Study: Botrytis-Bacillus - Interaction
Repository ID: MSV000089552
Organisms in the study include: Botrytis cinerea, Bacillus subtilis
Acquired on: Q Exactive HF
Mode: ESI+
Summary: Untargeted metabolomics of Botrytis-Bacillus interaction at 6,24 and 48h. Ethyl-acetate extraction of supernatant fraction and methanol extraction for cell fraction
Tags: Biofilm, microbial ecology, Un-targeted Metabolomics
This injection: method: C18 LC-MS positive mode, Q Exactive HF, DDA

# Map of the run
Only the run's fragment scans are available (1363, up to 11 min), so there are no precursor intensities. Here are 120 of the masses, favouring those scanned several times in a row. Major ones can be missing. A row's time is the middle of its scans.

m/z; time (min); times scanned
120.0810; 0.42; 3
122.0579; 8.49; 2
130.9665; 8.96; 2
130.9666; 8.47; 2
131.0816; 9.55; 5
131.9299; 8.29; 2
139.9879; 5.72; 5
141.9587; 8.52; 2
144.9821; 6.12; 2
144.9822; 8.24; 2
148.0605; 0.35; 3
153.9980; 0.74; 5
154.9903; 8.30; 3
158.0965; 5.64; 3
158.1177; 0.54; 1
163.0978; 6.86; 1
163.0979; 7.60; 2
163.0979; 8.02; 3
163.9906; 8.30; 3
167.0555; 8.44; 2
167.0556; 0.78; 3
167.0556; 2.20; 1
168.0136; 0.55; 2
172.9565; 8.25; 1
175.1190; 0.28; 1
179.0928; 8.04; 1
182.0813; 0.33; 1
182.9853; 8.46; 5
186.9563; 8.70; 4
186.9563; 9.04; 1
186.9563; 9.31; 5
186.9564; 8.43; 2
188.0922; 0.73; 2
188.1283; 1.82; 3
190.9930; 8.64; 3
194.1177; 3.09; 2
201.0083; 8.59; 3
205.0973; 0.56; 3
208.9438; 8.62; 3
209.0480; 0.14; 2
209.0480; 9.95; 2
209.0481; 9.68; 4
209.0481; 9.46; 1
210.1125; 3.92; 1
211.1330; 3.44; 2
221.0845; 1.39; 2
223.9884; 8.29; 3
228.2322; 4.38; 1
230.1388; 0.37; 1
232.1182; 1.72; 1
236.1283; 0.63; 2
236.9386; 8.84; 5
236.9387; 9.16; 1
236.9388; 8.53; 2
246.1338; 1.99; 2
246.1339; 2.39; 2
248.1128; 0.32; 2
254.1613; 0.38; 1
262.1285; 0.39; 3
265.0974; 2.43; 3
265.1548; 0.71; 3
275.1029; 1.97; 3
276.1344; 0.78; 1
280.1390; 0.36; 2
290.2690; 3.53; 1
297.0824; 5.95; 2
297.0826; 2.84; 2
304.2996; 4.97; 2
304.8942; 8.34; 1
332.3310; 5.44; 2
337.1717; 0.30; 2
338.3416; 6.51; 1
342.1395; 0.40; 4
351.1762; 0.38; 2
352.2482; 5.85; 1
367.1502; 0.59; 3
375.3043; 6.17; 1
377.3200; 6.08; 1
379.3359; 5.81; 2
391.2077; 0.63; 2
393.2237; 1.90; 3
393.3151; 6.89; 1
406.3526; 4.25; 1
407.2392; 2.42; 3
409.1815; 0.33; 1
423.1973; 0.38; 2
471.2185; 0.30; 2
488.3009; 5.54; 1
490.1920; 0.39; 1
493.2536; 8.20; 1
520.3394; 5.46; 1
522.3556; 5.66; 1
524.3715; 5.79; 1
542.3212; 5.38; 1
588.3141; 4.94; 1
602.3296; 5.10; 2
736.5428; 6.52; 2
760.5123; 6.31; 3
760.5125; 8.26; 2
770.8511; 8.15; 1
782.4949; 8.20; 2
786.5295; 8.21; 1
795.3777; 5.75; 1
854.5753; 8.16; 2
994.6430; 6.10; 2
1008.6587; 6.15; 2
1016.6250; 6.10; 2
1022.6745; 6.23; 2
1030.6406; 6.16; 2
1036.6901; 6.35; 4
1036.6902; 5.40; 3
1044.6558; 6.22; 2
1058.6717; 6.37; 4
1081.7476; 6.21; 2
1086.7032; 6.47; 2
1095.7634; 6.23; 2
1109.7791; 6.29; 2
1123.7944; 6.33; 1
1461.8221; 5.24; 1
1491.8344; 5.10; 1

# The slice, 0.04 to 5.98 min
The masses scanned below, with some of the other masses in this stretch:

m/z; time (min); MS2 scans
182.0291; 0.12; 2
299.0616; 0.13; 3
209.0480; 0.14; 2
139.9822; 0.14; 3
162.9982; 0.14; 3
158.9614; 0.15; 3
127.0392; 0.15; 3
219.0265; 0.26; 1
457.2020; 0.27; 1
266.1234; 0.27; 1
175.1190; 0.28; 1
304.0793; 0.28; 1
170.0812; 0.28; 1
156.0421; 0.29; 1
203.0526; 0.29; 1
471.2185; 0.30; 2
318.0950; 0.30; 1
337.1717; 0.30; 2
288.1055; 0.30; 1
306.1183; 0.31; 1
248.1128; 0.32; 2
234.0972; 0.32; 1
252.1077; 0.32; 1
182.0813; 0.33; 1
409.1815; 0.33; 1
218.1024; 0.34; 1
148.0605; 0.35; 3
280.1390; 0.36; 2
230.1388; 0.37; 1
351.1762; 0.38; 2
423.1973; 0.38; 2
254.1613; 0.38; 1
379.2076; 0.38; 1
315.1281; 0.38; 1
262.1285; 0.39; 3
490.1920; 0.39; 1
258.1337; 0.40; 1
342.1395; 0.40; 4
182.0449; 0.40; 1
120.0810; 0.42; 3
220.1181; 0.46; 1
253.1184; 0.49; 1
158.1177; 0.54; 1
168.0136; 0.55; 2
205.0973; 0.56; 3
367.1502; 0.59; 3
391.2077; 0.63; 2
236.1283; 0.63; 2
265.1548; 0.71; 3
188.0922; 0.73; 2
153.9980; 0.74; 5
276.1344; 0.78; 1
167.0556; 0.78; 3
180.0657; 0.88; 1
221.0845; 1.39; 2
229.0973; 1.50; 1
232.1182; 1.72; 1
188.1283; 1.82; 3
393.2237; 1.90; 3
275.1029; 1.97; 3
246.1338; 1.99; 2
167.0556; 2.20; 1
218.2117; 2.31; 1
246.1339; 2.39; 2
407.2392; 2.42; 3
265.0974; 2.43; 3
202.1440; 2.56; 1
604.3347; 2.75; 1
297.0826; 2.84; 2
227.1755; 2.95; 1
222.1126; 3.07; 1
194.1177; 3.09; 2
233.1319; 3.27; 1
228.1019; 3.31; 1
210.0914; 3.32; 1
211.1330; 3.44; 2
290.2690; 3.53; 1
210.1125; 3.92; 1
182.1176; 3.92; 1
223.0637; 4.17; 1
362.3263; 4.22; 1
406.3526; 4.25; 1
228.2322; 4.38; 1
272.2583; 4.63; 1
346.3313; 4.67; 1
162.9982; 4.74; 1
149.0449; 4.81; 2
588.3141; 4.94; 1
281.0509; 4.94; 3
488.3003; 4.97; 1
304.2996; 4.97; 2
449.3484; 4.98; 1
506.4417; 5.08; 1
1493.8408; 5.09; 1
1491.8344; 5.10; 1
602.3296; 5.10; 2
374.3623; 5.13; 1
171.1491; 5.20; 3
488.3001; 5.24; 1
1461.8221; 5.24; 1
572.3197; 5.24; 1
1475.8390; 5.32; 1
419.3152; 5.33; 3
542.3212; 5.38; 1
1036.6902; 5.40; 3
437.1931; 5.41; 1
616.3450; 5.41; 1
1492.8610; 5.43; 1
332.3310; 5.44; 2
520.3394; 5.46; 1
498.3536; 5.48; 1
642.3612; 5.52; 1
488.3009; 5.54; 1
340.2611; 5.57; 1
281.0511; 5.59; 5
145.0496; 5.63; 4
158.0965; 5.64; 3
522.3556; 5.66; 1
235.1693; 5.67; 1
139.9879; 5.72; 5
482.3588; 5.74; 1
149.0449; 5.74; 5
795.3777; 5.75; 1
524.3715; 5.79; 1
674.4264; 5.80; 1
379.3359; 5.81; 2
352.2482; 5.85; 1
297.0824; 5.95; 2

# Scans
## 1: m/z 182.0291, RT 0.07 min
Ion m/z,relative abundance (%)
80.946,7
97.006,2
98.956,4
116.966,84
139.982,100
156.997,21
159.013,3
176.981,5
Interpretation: Reads as inorganic or metal-containing ion.

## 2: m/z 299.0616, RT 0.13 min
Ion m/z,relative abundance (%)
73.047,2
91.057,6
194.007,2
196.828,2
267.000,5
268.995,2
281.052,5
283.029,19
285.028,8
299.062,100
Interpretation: Reads as metal adduct ion.

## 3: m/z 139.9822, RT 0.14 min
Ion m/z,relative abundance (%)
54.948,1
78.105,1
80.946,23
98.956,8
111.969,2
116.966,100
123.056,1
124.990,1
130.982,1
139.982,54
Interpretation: Reads as inorganic or metal-containing ion.

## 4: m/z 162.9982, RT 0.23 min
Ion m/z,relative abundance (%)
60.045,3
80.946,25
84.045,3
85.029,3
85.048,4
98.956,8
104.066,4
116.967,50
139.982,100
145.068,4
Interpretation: Reads as inorganic or metal-containing ion.

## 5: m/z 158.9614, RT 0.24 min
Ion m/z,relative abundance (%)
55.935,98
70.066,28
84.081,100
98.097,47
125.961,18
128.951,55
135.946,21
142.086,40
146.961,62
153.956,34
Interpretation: Reads as salt cluster ion.

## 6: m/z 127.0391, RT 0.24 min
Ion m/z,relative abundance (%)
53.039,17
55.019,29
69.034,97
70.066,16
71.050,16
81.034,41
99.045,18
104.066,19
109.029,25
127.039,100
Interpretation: Losses from the precursor: H2O to 109.029, CO to 99.045, CH2O2 to 81.034, C2H2O3 to 53.039. Small ions: 109.029 C6H5O2+, 99.045 C5H7O2+, 81.034 C5H5O+, 71.050 C4H7O+, 69.034 C4H5O+.

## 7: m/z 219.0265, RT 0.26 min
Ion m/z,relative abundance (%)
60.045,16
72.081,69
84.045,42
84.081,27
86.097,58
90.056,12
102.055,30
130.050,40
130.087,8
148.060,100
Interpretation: Small ions: 130.050 C5H8NO3+, 102.055 C4H8NO2+, 90.056 C3H8NO2+, 84.045 C4H6NO+, 60.045 C2H6NO+. Often a marker: 84.045 (glutamate or glutamine fragment); isomers are possible.

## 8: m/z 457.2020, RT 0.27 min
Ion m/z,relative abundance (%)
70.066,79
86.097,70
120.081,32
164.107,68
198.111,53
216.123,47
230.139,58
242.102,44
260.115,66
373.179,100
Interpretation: Small ions: 120.081 C8H10N+, 86.097 C5H12N+, 70.066 C4H8N+. Often a marker: 120.081 (phenylalanine immonium), 86.097 (leucine or isoleucine immonium), 70.066 (proline immonium); isomers are possible.

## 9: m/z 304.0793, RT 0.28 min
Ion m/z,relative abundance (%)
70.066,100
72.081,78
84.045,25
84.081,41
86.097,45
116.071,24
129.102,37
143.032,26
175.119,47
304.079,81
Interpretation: Small ions: 129.102 C6H13N2O+, 86.097 C5H12N+, 84.081 C5H10N+, 72.081 C4H10N+, 70.066 C4H8N+. Often a marker: 86.097 (leucine or isoleucine immonium), 84.081 (lysine or pipecolate immonium), 70.066 (proline immonium); isomers are possible.

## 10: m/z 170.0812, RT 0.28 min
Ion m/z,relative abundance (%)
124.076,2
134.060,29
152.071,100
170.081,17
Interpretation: Assigned ions: 152.071 C8H10NO2+, 134.060 C8H8NO+. [M+H]+ of C8H11NO3; probably pyridoxine, Cc1ncc(CO)c(CO)c1O or a near isomer.
Structure candidates for C8H11NO3 [M+H]+, most likely first: pyridoxine, Cc1ncc(CO)c(CO)c1O (0.46) | other (0.54)

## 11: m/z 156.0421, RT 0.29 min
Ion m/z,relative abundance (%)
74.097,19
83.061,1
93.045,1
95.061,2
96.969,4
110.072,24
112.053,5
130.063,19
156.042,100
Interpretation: Best ion formula, uncertain: C8H7NNaO+. This ion alone may not settle the call.

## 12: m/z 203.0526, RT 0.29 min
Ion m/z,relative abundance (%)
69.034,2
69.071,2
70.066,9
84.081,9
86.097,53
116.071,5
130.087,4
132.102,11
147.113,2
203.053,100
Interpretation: Not annotated.

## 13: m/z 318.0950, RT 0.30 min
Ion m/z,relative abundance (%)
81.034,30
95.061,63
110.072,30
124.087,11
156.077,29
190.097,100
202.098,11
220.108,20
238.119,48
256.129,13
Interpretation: Small ions: 156.077 C6H10N3O2+, 124.087 C6H10N3+, 110.072 C5H8N3+, 95.061 C5H7N2+, 81.034 C5H5O+. Often a marker: 110.072 (histidine immonium); isomers are possible.

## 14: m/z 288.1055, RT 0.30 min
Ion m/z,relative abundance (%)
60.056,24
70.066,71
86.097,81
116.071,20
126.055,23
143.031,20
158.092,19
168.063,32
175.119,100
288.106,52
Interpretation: Assigned ions: 86.097 C5H12N+, 70.066 C4H8N+. Best ion formula, uncertain: C10H19NNaO7+.

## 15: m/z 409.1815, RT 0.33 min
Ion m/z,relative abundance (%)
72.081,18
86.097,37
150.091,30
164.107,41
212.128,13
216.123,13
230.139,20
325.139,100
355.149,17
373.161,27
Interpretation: Peaks explained: 325.139 C15H21N2O6+, 164.107 C10H14NO+, 150.091 C9H12NO+, 86.097 C5H12N+. Likely formula C16H28N2O10 ([M+H]+, ion C16H29N2O10+).
Structure candidates for C16H28N2O10 [M+H]+, most likely first: N-(1-deoxyfructos-1-yl)-isoleucyl-aspartate, CCC(C)C(NCC1(O)OCC(O)C(O)C1O)C(=O)NC(CC(=O)O)C(=O)O (0.35) | N-(1-deoxyfructos-1-yl)-valyl-glutamate, CC(C)C(NCC1(O)OCC(O)C(O)C1O)C(=O)NC(CCC(=O)O)C(=O)O (0.05) | CC(C)CC(NCC(=O)C(O)C(O)C(O)CO)C(=O)NC(CC(=O)O)C(=O)O (in silico) (0.04) | other (0.56)

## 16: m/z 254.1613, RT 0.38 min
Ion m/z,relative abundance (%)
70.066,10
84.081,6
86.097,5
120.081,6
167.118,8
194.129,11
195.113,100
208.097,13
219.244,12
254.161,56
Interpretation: [M+H]+ of C11H19N5O2; a weak lead is Verpacamide A, NC(N)=NCCCC1NC(=O)C2CCCN2C1=O or something close to it.

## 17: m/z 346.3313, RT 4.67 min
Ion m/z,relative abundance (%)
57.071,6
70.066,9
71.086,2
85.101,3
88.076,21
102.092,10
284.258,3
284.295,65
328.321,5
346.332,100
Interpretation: [M+H]+ of C20H43NO3; a weak lead is 2-[2-(2-hydroxyethoxy)ethyl-tetradecylamino]ethanol, CCCCCCCCCCCCCCN(CCO)CCOCCO or something close to it.

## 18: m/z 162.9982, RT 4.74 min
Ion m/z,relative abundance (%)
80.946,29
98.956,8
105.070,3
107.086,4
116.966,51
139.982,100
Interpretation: Reads as inorganic or metal-containing ion.

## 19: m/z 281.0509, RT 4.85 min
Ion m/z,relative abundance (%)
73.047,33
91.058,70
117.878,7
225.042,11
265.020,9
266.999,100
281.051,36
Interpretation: Reads as siloxane background ion.

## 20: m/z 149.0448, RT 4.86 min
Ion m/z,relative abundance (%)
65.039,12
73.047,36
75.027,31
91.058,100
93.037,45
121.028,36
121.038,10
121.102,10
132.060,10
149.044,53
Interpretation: Unassigned.

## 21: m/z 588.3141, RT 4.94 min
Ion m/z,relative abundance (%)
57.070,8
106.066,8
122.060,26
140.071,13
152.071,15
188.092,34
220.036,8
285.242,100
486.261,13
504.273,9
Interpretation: Best ion formula, uncertain: C25H51NO12P+.

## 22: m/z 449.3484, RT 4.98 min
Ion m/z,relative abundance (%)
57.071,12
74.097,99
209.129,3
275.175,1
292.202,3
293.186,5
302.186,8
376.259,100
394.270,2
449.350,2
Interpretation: Candidate ion formulas, none certain: C25H45N4O3+, score 0.75. If right, neutral C25H44N4O3, [M+H]+. Assuming C25H45N4O3+: assigned ions: 376.259 C21H34N3O3+, 293.186 C16H25N2O3+, 74.097 C4H12N+, 57.071 C4H9+.

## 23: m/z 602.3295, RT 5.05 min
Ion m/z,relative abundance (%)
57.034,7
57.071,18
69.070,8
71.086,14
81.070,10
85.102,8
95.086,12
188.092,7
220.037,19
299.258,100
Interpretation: Candidate ion formulas, none certain: C26H53NO12P+, score 0.39; C31H49NNaO9+, score 0.11. Small ions: 95.086 C7H11+, 85.102 C6H13+, 81.070 C6H9+, 71.086 C5H11+, 57.071 C4H9+.

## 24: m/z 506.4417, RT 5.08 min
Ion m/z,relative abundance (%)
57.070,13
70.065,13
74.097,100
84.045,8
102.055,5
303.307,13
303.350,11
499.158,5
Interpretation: Candidate ion formulas, none certain: C28H60NO6+, score 0.79. Small ions: 102.055 C4H8NO2+, 84.045 C4H6NO+, 74.097 C4H12N+, 70.065 C4H8N+, 57.070 C4H9+.

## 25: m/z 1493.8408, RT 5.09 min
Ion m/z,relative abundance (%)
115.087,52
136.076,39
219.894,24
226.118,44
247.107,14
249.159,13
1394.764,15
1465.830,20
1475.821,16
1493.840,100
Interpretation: [M+H]+ of C74H114N12O20; a weak lead is CCCCCCCCCCCCCCCC(O)CC(=O)NC(CCC(=O)O)C(=O)NC(CCCN)C(=O)NC1Cc2ccc(cc2)OC(=O)C(C(C)CC)NC(=O)C(Cc2ccc(O)cc2)NC(=O)C(CCC(N)=O)NC(=O)C2CCCN2C(=O)C(C)NC(=O)C(CCC(=O)O)NC(=O)C(C(C)O)NC1=O or something close to it. Likely class: Peptidomimetics. What was isolated is the M+2 isotope of that ion.

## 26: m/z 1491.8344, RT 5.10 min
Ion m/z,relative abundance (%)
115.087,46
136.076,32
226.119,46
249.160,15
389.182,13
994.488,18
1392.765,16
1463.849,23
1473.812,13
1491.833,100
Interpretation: Assigned product ions: 1392.765 C69H106N11O19+, 226.119 C10H16N3O3+, 136.076 C8H10NO+, 115.087 C5H11N2O+. Likely formula C74H114N12O20 ([M+H]+, ion C74H115N12O20+). Likely class: Peptidomimetics.
Structure candidates for C74H114N12O20 [M+H]+, most likely first: Plipastatin B 1, CCCCCCCCCCCCCC(O)CC(=O)NC(CCC(=O)O)C(=O)NC(CCCN)C(=O)NC1Cc2ccc(cc2)OC(=O)C(C(C)CC)NC(=O)C(Cc2ccc(O)cc2)NC(=O)C(CCC(N)=O)NC(=O)C2CCCN2C(=O)C(C(C)C)NC(=O)C(CCC(=O)O)NC(=O)C(C(C)O)NC1=O (0.29) | SNA-60-367-8, CCCCCCCCCCCCCCC(O)CC(=O)NC(CCC(=O)O)C(=O)NC(CCCN)C(=O)NC1Cc2ccc(cc2)OC(=O)C(C(C)C)NC(=O)C(Cc2ccc(O)cc2)NC(=O)C(CCC(N)=O)NC(=O)C2CCCN2C(=O)C(C(C)C)NC(=O)C(CCC(=O)O)NC(=O)C(C(C)O)NC1=O (0.07) | SNA-60-367-5, CCC(C)C1N=C(O)C(Cc2ccc(O)cc2)N=C(O)C(CCC(N)=O)N=C(O)C2CCCN2C(=O)C(C(C)C)N=C(O)C(CCC(=O)O)N=C(O)C(C(C)O)N=C(O)C(NC(=O)C(CCCN)NC(=O)C(CCC(=O)O)NC(=O)CC(O)CCCCCCCCCCC(C)C)Cc2ccc(cc2)OC1=O (0.04) | other (0.60)

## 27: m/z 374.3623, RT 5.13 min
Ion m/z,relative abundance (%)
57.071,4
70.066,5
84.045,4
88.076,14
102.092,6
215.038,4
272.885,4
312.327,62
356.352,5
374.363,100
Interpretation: [M+H]+ of C22H47NO3; a weak lead is 2-[hexadecyl-[2-(2-hydroxyethoxy)ethyl]amino]ethanol, CCCCCCCCCCCCCCCCN(CCO)CCOCCO or something close to it.

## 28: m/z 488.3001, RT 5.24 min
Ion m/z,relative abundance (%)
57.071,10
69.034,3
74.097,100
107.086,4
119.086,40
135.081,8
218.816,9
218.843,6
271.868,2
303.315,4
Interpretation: Best ion formula, uncertain: C28H42NO6+. A better scan would help confirm this.

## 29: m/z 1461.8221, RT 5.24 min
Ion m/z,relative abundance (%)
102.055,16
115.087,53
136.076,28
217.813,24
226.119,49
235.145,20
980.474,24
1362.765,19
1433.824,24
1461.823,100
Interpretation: Likely formula C73H112N12O19 ([M+H]+, ion C73H113N12O19+).

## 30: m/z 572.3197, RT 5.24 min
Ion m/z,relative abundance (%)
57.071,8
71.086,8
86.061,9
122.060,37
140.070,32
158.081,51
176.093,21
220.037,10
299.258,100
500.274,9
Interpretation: Candidate ion formulas, none certain: C25H51NO11P+, score 0.44. Small ions: 158.081 C7H12NO3+, 122.060 C7H8NO+, 86.061 C4H8NO+, 71.086 C5H11+, 57.071 C4H9+.

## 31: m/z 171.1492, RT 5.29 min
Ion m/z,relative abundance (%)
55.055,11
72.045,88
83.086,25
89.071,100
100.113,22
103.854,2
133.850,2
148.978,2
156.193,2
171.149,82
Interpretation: Likely formula C9H18N2O ([M+H]+, ion C9H19N2O+).
Structure candidates for C9H18N2O [M+H]+, most likely first: 3-Cyclohexyl-1,1-dimethylurea, CN(C)C(=O)NC1CCCCC1 (0.28) | other (0.72)

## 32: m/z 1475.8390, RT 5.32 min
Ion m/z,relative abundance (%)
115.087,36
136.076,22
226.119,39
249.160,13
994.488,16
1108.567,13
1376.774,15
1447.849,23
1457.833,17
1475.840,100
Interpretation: Likely formula C74H114N12O19 ([M+H]+, ion C74H115N12O19+).
Structure candidates for C74H114N12O19 [M+H]+, most likely first: SNA-60-367-17, CCC(C)C1N=C(O)C(Cc2ccc(O)cc2)N=C(O)C(CCC(N)=O)N=C(O)C2CCCN2C(=O)C(C(C)C)N=C(O)C(CCC(=O)O)N=C(O)C(C(C)O)N=C(O)C(NC(=O)C(CCCN)NC(=O)C(CCC(=O)O)NC(=O)CCCCCCCCCCCCC(C)C)Cc2ccc(cc2)OC1=O (0.19) | SNA-60-367-18, CCCCCCCCCCCCCCCC(=O)NC(CCC(=O)O)C(=O)NC(CCCN)C(=O)NC1Cc2ccc(cc2)OC(=O)C(C(C)CC)N=C(O)C(Cc2ccc(O)cc2)N=C(O)C(CCC(N)=O)N=C(O)C2CCCN2C(=O)C(C(C)C)N=C(O)C(CCC(=O)O)N=C(O)C(C(C)O)N=C1O (0.16) | other (0.65)

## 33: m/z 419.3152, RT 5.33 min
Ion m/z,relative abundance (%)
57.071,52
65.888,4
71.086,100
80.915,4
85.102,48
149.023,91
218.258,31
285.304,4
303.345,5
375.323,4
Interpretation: Assigned ions: 149.023 C8H5O3+, 85.102 C6H13+, 71.086 C5H11+, 57.071 C4H9+. Likely formula C26H42O4 ([M+H]+, ion C26H43O4+).

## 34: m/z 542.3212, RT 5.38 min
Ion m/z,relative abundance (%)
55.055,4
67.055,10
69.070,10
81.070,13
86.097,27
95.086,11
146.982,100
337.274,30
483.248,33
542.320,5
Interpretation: Probably LPC 18:2, C26H50NO7P, as [M+Na]+.

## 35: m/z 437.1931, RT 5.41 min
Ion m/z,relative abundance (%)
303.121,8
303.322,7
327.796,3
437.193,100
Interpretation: Best ion formula, uncertain: C24H30NaO6+.

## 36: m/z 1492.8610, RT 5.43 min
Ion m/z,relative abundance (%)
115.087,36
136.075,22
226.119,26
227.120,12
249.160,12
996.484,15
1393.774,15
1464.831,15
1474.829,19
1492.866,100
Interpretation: Best ion formula, uncertain: C74H118N13O19+. This ion alone may not settle the call.

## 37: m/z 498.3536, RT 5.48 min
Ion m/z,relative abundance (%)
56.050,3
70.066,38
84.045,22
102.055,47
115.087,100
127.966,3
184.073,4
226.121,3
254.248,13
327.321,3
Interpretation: Likely formula C26H47N3O6 ([M+H]+, ion C26H48N3O6+).

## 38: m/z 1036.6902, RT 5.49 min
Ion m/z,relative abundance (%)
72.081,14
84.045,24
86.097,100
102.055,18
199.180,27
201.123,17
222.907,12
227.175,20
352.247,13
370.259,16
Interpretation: Fragments: 86.097 C5H12N+, 84.045 C4H6NO+. Likely formula C53H93N7O13 ([M+H]+, ion C53H94N7O13+).

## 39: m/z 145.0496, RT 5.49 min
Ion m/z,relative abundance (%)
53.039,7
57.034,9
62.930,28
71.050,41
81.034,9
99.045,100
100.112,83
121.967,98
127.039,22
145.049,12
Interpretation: Peaks explained: 127.039 C6H7O3+, 99.045 C5H7O2+, 81.034 C5H5O+, 71.050 C4H7O+, 57.034 C3H5O+, 53.039 C4H5+. Composition C6H9O4+; not identified further. May be an in-source fragment. Some main peaks are unassigned, so the spectrum may be mixed.

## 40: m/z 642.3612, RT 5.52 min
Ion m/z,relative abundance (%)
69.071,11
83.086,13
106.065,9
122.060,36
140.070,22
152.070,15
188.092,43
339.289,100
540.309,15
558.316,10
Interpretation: Small ions: 122.060 C7H8NO+, 106.065 C7H8N+, 83.086 C6H11+, 69.071 C5H9+.

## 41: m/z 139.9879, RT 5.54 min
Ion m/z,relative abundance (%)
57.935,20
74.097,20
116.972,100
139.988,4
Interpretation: Reads as inorganic or metal-containing ion. A better scan would help confirm this.

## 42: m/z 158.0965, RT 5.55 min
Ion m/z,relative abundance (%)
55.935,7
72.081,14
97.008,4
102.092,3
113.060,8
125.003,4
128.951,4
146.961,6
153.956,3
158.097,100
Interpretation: Unknown.

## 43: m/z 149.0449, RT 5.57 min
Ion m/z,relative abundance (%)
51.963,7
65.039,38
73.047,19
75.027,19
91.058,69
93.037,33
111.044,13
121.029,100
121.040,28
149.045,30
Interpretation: Small ions: 111.044 C6H7O2+.

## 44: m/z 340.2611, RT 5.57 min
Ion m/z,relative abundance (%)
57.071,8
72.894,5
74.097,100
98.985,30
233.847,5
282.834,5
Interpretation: Small ions: 74.097 C4H12N+, 57.071 C4H9+.

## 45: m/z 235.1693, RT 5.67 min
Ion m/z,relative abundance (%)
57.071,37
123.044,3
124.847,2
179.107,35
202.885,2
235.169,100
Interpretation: Assigned product ions: 179.107 C11H15O2+, 123.044 C7H7O2+, 57.071 C4H9+. Likely 3,5-Ditert-butyl-4-hydroxybenzaldehyde, CC(C)(C)c1cc(C=O)cc(C(C)(C)C)c1O (C15H22O2, [M+H]+).
Structure candidates for C15H22O2 [M+H]+, most likely first: 3,5-Ditert-butyl-4-hydroxybenzaldehyde, CC(C)(C)c1cc(C=O)cc(C(C)(C)C)c1O (0.88) | 3,5-Di-tert-butylsalicylaldehyde, CC(C)(C)c1cc(C=O)c(O)c(C(C)(C)C)c1 (0.06) | other (0.06)

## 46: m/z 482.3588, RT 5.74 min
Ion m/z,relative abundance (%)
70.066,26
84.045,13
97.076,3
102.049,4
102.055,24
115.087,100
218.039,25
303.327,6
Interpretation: Likely formula C26H47N3O5 ([M+H]+, ion C26H48N3O5+).
Structure candidates for C26H47N3O5 [M+H]+, most likely first: CCCCCCCCCCCCCCCC(=O)NC(CCC(=O)O)C(=O)NC1CCCNC1=O (in silico) (0.13) | other (0.87)

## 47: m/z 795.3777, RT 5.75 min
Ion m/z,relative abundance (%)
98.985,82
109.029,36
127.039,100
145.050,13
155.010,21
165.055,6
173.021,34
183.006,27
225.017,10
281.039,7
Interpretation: Best ion formula, uncertain: C33H64O19P+.

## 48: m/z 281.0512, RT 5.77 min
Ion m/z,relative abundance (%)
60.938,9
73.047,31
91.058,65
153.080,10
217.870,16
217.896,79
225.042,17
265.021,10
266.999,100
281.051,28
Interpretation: Reads as siloxane background ion.

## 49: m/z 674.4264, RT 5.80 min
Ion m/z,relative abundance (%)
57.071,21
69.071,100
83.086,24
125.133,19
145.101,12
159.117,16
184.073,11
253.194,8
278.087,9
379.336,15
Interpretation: Candidate ion formulas, none certain: C38H60NO9+, score 0.70. If right, neutral C38H59NO9, [M+H]+. Small ions: 159.117 C12H15+, 145.101 C11H13+, 125.133 C9H17+, 83.086 C6H11+, 69.071 C5H9+.

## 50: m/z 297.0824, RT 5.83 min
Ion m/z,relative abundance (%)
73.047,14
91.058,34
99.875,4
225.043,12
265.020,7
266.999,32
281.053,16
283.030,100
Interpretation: Probably not a sample metabolite as such: iron adduct ion, FeC10H25O4S+.

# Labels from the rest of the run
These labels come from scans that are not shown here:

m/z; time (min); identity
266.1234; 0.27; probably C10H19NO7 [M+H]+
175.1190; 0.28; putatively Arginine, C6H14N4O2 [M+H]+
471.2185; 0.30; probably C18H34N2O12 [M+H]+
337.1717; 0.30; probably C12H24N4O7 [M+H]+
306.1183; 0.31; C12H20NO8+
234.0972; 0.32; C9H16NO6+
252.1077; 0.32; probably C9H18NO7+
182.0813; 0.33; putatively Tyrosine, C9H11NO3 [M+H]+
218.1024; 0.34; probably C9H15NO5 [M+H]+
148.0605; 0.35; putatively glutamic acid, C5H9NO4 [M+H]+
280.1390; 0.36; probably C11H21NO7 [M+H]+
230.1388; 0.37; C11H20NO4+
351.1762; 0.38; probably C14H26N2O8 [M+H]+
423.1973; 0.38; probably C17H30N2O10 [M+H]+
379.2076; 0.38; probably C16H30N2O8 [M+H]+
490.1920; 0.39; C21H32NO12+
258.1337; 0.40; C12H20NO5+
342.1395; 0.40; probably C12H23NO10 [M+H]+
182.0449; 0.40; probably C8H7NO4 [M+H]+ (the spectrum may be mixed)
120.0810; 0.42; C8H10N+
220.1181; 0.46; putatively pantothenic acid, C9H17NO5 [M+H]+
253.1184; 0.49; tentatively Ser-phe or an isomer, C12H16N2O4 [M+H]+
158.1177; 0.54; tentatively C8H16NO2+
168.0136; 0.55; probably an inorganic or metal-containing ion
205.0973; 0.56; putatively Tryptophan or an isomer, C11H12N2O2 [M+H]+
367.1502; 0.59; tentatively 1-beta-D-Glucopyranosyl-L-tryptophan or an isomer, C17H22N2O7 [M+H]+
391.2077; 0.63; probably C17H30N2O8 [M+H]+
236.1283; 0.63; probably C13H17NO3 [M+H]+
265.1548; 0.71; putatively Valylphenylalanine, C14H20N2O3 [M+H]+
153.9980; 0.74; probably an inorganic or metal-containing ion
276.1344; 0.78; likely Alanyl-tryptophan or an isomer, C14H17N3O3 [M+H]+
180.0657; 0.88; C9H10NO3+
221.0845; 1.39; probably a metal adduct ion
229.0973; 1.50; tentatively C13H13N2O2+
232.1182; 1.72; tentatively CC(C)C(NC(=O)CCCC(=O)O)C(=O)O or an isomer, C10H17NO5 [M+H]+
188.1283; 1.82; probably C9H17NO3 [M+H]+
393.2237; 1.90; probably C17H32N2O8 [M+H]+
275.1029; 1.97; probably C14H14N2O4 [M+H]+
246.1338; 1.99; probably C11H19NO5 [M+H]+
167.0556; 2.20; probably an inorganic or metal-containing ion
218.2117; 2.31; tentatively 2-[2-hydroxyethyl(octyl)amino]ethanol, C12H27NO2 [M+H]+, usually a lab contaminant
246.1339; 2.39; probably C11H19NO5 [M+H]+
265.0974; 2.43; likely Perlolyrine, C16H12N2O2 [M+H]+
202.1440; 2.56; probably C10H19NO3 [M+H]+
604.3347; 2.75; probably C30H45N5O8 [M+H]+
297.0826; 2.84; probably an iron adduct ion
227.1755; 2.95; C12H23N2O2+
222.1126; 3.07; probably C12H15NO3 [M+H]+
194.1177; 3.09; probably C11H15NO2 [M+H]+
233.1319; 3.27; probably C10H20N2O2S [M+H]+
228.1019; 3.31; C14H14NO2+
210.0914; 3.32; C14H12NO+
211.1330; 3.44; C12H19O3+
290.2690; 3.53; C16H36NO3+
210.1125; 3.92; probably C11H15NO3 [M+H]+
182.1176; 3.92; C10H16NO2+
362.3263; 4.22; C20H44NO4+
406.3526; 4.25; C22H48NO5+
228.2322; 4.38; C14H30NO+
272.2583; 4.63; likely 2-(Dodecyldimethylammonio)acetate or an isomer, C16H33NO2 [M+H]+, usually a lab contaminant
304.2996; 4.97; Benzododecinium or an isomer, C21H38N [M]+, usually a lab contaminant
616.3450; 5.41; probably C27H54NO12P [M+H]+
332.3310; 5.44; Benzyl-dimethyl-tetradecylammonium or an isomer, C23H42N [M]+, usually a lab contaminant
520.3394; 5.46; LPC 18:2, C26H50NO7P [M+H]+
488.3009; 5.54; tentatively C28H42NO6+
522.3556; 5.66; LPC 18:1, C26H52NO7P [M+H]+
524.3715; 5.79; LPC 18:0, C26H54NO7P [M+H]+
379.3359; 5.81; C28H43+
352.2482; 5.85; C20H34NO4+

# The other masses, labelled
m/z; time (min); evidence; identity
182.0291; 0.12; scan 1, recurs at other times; probably an inorganic or metal-containing ion (perhaps background, or a peak's tail)
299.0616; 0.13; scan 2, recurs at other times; probably a metal adduct ion (perhaps background, or a peak's tail)
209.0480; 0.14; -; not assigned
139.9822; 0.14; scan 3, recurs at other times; probably an inorganic or metal-containing ion (perhaps background, or a peak's tail)
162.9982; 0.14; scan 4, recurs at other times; probably an inorganic or metal-containing ion (perhaps background, or a peak's tail)
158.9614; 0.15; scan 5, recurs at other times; probably a salt cluster ion (perhaps background, or a peak's tail)
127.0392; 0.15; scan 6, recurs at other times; not assigned (perhaps background, or a peak's tail)
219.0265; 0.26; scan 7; not assigned
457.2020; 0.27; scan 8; not assigned
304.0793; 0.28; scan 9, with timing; probably [M+K]+ of the molecule that gives 266.1234 (C10H19NO7)
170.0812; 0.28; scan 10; likely pyridoxine or an isomer, C8H11NO3 [M+H]+
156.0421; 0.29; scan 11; tentatively C8H7NNaO+
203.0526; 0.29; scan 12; not assigned
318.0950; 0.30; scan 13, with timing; probably [M+K]+ of the molecule that gives 280.1390 (C11H21NO7)
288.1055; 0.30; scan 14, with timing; probably [M+Na]+ of the molecule that gives 266.1234 (C10H19NO7)
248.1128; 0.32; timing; probably [M+H-H2O]+ of the molecule that gives 266.1234 (C10H19NO7)
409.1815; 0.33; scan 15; probably C16H28N2O10 [M+H]+
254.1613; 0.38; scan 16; tentatively Verpacamide A or an isomer, C11H19N5O2 [M+H]+
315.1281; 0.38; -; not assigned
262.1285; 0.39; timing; probably [M+H-H2O]+ of the molecule that gives 280.1390 (C11H21NO7)
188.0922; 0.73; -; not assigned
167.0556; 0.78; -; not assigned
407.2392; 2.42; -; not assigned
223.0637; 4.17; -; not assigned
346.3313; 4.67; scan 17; tentatively 2-[2-(2-hydroxyethoxy)ethyl-tetradecylamino]ethanol or an isomer, C20H43NO3 [M+H]+, usually a lab contaminant
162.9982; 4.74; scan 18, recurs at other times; probably an inorganic or metal-containing ion (perhaps background, or a peak's tail)
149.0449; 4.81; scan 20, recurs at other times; not assigned (perhaps background, or a peak's tail)
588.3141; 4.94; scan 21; tentatively C25H51NO12P+
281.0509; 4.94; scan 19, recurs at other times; probably a siloxane background ion (perhaps background, or a peak's tail)
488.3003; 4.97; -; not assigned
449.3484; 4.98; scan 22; not assigned
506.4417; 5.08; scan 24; not assigned
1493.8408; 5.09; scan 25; perhaps an isotope peak of C74H115N12O20+
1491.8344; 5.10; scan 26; probably C74H114N12O20 [M+H]+
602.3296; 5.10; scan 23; not assigned
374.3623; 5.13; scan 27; tentatively 2-[hexadecyl-[2-(2-hydroxyethoxy)ethyl]amino]ethanol or an isomer, C22H47NO3 [M+H]+, usually a lab contaminant
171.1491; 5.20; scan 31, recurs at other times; probably C9H18N2O [M+H]+ (perhaps background, or a peak's tail)
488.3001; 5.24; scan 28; tentatively C28H42NO6+
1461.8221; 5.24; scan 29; probably C73H112N12O19 [M+H]+
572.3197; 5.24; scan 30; not assigned
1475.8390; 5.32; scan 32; probably C74H114N12O19 [M+H]+
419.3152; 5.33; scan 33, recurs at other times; probably C26H42O4 [M+H]+ (perhaps background, or a peak's tail)
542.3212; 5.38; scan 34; likely LPC 18:2, C26H50NO7P [M+Na]+
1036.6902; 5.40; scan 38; probably C53H93N7O13 [M+H]+
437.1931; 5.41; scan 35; tentatively C24H30NaO6+
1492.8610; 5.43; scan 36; tentatively C74H118N13O19+
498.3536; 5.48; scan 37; probably C26H47N3O6 [M+H]+
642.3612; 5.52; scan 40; not assigned
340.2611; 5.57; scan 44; not assigned
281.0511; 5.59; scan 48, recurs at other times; probably a siloxane background ion (perhaps background, or a peak's tail)
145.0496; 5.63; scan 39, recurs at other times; probably C6H9O4+ (the spectrum may be mixed) (perhaps background, or a peak's tail)
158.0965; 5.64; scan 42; not assigned
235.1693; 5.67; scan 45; likely 3,5-Ditert-butyl-4-hydroxybenzaldehyde, C15H22O2 [M+H]+, usually a lab contaminant
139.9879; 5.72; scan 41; probably an inorganic or metal-containing ion
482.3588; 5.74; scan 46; probably C26H47N3O5 [M+H]+
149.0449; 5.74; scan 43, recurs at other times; not assigned (perhaps background, or a peak's tail)
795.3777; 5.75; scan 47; tentatively C33H64O19P+
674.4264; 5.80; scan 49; not assigned
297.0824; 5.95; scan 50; probably an iron adduct ion

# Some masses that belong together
- At 0.27 min, 4 masses probably come from one molecule, C10H19NO7: 266.1234 [M+H]+, 288.1055 [M+Na]+, 304.0793 [M+K]+ and 248.1128 [M+H-H2O]+.
- At 0.36 min, 3 masses probably come from one molecule, C11H21NO7: 280.1390 [M+H]+, 318.0950 [M+K]+ and 262.1285 [M+H-H2O]+.